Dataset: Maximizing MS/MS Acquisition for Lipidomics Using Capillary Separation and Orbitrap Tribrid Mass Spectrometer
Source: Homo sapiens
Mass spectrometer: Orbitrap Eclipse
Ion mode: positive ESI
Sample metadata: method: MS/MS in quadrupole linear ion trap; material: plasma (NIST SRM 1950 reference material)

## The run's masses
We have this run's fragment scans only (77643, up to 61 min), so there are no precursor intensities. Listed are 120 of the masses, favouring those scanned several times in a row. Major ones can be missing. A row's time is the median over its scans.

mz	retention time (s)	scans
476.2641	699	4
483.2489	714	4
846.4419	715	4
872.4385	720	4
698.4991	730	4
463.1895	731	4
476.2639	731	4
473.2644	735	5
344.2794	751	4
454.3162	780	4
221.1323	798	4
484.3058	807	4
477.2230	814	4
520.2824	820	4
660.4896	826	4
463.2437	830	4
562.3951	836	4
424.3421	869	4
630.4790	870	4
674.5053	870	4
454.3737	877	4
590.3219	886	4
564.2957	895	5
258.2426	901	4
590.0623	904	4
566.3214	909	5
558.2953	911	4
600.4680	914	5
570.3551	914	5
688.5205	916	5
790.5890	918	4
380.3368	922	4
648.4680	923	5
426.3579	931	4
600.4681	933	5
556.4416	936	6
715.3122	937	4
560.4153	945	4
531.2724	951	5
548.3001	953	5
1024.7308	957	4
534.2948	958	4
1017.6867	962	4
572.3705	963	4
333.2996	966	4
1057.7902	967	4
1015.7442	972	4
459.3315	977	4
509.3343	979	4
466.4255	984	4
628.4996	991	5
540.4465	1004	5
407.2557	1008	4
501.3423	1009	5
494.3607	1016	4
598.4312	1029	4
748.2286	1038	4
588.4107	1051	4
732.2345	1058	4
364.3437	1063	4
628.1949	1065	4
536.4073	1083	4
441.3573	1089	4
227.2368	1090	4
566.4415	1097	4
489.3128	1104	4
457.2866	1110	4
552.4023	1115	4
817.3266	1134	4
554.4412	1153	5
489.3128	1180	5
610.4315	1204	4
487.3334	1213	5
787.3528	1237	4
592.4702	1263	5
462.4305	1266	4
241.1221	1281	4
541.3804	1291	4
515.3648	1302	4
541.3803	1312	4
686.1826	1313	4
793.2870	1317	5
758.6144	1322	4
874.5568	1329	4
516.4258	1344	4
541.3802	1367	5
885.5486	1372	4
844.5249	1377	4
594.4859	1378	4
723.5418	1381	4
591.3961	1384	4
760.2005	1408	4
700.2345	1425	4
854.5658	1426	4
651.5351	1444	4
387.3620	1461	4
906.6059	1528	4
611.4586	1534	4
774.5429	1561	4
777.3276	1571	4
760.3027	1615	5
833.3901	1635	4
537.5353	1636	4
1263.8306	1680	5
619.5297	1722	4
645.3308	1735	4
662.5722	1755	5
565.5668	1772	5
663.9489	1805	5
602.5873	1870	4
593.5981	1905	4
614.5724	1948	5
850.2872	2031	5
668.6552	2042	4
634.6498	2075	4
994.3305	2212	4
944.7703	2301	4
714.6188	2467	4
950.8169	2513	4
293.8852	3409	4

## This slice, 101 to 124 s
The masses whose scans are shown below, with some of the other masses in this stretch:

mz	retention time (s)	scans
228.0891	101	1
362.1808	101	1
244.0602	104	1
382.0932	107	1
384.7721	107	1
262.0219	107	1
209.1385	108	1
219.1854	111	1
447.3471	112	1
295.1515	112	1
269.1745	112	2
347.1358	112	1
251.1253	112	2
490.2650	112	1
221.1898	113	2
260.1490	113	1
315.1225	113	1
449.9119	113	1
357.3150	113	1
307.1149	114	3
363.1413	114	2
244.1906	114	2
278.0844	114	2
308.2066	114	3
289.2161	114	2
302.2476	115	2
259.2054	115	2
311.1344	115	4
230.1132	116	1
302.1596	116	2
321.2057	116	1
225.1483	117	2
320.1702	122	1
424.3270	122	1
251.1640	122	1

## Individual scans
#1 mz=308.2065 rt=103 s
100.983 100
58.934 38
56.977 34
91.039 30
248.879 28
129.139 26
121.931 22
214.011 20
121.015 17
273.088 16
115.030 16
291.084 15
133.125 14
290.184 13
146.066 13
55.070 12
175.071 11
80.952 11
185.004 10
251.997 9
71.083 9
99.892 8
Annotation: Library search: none. No formula scored well.

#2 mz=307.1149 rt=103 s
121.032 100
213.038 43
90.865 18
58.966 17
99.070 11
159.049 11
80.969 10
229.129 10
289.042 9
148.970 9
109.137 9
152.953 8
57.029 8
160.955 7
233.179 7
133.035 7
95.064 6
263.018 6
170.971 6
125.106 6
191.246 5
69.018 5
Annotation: Ion formula probably C14H20NaO6+. Another ion of the same compound would help confirm this. Some main peaks are unassigned, so the spectrum may be mixed.

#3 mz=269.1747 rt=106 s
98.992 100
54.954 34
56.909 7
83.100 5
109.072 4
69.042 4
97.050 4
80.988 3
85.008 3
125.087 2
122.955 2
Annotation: The ion is C15H25O4+. A better scan would help confirm this. Some main peaks are unassigned, so the spectrum may be mixed.

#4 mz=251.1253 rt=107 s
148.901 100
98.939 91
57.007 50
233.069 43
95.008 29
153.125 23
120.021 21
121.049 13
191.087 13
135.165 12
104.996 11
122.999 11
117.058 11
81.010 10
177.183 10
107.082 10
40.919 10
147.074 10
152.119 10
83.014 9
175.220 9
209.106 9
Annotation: Ion formula probably C12H20NaO4+. Some main peaks are unassigned, so the spectrum may be mixed.

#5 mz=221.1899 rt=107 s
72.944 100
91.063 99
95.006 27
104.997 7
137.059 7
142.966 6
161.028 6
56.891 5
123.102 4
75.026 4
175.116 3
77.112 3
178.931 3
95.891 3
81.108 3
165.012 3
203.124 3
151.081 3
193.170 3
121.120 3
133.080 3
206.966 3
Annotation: Likely siloxane background ion. A better scan would help confirm this. Estimated probability 0.93.

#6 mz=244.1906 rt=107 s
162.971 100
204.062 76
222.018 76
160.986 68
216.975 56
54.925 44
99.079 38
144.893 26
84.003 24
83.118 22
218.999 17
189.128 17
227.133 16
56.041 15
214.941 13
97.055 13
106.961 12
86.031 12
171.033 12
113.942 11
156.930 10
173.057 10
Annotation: Ion formula probably C13H26NO3+. Some main peaks are unassigned, so the spectrum may be mixed.

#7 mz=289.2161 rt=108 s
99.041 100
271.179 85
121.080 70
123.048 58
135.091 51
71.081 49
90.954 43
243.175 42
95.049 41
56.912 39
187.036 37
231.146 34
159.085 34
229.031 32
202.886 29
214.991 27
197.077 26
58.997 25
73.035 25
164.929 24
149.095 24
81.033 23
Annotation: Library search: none. No formula scored well.

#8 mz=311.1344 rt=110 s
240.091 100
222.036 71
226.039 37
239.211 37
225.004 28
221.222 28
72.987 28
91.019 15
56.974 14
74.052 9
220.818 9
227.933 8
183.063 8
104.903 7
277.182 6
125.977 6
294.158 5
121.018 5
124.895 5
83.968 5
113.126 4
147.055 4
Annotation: Likely siloxane background ion. A better scan would help confirm this. Estimated probability 0.93.

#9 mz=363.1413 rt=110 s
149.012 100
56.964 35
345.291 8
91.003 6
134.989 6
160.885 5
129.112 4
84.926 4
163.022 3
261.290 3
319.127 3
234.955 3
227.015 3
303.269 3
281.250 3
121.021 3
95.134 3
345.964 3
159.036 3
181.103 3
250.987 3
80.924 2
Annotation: Ion formula probably C17H24NaO7+. Another ion of the same compound would help confirm this. Some main peaks are unassigned, so the spectrum may be mixed.

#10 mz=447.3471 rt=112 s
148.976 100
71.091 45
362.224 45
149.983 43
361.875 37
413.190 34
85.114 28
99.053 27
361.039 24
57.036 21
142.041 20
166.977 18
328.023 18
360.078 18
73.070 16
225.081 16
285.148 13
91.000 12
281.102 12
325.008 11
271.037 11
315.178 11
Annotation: Ion formula probably C28H47O4+. Some main peaks are unassigned, so the spectrum may be mixed.

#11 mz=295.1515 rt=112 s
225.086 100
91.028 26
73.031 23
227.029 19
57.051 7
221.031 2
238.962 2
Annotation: Ion formula probably C14H24NaO5+. Another ion of the same compound would help confirm this. Some main peaks are unassigned, so the spectrum may be mixed.

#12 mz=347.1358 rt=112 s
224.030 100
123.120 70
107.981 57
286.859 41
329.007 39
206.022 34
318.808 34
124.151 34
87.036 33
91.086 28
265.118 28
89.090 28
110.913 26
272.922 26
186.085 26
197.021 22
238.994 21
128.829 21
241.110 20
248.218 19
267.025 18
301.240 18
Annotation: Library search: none. No formula scored well.

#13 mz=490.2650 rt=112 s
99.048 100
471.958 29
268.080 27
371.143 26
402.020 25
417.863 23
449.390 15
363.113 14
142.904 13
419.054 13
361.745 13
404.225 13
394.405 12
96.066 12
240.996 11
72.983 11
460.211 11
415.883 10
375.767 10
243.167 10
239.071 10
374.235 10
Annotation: Ion formula probably C23H40NO10+. Some main peaks are unassigned, so the spectrum may be mixed.

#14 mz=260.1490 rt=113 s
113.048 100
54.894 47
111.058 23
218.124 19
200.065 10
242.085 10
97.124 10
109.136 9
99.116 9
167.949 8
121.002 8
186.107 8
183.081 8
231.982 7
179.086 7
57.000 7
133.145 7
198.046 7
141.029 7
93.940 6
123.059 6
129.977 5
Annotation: Ion formula probably C12H22NO5+. A better scan would help confirm this.

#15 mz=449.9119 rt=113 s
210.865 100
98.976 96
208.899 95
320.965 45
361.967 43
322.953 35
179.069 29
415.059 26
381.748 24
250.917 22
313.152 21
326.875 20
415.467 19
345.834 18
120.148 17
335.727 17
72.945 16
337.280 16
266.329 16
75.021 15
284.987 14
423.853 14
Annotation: Likely inorganic or metal-containing ion. Estimated probability 0.65.

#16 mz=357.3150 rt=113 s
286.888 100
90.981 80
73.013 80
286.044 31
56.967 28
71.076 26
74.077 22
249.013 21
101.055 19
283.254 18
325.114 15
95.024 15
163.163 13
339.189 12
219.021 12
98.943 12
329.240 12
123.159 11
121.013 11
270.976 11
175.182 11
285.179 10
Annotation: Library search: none. No formula scored well.

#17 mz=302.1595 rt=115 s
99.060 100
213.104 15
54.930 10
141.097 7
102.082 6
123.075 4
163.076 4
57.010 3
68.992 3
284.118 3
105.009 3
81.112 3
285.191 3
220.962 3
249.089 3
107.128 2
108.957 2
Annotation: The ion is C14H24NO6+. A better scan would help confirm this. Some main peaks are unassigned, so the spectrum may be mixed.

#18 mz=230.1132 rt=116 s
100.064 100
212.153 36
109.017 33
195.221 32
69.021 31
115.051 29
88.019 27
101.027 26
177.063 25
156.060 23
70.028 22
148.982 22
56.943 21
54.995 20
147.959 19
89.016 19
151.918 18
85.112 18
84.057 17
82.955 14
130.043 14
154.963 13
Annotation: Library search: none. No formula scored well.

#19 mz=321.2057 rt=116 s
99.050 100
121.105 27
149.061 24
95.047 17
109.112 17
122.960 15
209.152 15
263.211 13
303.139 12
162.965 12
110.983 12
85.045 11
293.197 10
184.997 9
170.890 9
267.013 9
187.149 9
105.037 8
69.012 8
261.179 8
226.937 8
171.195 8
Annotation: Ion formula probably C19H29O4+. Some main peaks are unassigned, so the spectrum may be mixed.

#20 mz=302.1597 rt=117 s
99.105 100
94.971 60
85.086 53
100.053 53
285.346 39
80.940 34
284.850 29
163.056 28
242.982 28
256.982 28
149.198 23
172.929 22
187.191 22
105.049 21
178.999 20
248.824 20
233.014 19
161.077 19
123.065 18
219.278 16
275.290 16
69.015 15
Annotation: The ion is C14H24NO6+. A better scan would help confirm this. Some main peaks are unassigned, so the spectrum may be mixed.

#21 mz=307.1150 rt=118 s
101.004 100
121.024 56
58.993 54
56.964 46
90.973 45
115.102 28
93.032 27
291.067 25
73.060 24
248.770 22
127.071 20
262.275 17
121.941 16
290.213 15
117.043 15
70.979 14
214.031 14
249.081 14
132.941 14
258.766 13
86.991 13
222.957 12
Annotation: Ion formula probably C14H20NaO6+. Another ion of the same compound would help confirm this. Some main peaks are unassigned, so the spectrum may be mixed.

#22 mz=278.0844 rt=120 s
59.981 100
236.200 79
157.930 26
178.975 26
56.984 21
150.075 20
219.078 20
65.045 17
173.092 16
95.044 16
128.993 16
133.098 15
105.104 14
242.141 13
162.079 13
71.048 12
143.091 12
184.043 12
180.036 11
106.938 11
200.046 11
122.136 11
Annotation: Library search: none. No formula scored well.

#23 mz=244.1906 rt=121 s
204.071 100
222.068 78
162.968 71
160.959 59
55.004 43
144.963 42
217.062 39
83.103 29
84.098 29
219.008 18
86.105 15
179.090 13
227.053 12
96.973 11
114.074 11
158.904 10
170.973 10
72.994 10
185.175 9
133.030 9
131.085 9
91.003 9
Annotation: Ion formula probably C13H26NO3+. Some main peaks are unassigned, so the spectrum may be mixed.

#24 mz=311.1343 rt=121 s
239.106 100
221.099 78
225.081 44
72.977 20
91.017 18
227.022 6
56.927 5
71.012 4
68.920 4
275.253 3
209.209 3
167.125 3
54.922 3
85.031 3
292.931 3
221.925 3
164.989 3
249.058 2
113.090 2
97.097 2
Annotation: Likely siloxane background ion. A better scan would help confirm this. Estimated probability 0.93.

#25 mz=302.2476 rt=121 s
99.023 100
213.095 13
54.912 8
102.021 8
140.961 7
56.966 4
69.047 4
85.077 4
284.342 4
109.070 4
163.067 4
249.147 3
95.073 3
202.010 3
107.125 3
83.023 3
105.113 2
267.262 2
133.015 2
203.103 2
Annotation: Ion formula probably C20H32NO+. Estimated probability 0.66.

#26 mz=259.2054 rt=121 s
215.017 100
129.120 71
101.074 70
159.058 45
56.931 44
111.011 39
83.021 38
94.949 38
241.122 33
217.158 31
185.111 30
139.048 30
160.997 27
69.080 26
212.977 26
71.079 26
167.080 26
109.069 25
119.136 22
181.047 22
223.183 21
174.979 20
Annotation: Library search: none. No formula scored well. Neutral losses: 2 H2O to 223.183, C3H6 to 217.158.

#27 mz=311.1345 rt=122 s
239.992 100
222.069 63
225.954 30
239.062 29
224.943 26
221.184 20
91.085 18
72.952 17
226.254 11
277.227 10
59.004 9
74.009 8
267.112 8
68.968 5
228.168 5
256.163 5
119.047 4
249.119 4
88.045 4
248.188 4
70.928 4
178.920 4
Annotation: Likely siloxane background ion. A better scan would help confirm this. Estimated probability 0.93.

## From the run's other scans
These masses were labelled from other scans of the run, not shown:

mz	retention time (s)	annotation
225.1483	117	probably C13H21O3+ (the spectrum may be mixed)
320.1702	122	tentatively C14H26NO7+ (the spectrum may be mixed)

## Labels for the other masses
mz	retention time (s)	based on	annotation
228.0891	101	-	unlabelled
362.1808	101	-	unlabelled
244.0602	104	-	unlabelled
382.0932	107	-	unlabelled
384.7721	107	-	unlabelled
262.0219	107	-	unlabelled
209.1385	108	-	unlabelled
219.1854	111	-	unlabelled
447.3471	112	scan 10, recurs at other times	tentatively C28H47O4+ (the spectrum may be mixed) (perhaps background, or a peak's tail)
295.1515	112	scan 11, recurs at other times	tentatively C14H24NaO5+ (the spectrum may be mixed) (perhaps background, or a peak's tail)
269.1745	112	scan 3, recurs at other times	probably C15H25O4+ (the spectrum may be mixed) (perhaps background, or a peak's tail)
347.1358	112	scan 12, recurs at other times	unlabelled (perhaps background, or a peak's tail)
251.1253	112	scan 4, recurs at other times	tentatively C12H20NaO4+ (the spectrum may be mixed) (perhaps background, or a peak's tail)
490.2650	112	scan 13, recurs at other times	tentatively C23H40NO10+ (the spectrum may be mixed) (perhaps background, or a peak's tail)
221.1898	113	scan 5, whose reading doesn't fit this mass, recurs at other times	unlabelled (perhaps background, or a peak's tail)
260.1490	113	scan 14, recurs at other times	tentatively C12H22NO5+ (perhaps background, or a peak's tail)
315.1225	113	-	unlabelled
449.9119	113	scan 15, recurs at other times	probably an inorganic or metal-containing ion (perhaps background, or a peak's tail)
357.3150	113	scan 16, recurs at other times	unlabelled (perhaps background, or a peak's tail)
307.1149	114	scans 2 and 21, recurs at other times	tentatively C14H20NaO6+ (the spectrum may be mixed) (perhaps background, or a peak's tail)
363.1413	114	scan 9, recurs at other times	tentatively C17H24NaO7+ (the spectrum may be mixed) (perhaps background, or a peak's tail)
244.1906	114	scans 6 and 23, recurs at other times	tentatively C13H26NO3+ (the spectrum may be mixed) (perhaps background, or a peak's tail)
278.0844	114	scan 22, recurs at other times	unlabelled (perhaps background, or a peak's tail)
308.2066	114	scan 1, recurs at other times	unlabelled (perhaps background, or a peak's tail)
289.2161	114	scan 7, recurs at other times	unlabelled (perhaps background, or a peak's tail)
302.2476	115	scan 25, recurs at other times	tentatively C20H32NO+ (perhaps background, or a peak's tail)
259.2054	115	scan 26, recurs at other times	unlabelled (perhaps background, or a peak's tail)
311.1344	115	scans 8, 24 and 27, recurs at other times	probably a siloxane background ion (perhaps background, or a peak's tail)
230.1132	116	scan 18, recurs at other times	unlabelled (perhaps background, or a peak's tail)
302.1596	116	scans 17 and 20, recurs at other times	probably C14H24NO6+ (the spectrum may be mixed) (perhaps background, or a peak's tail)
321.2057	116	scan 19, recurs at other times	tentatively C19H29O4+ (the spectrum may be mixed) (perhaps background, or a peak's tail)
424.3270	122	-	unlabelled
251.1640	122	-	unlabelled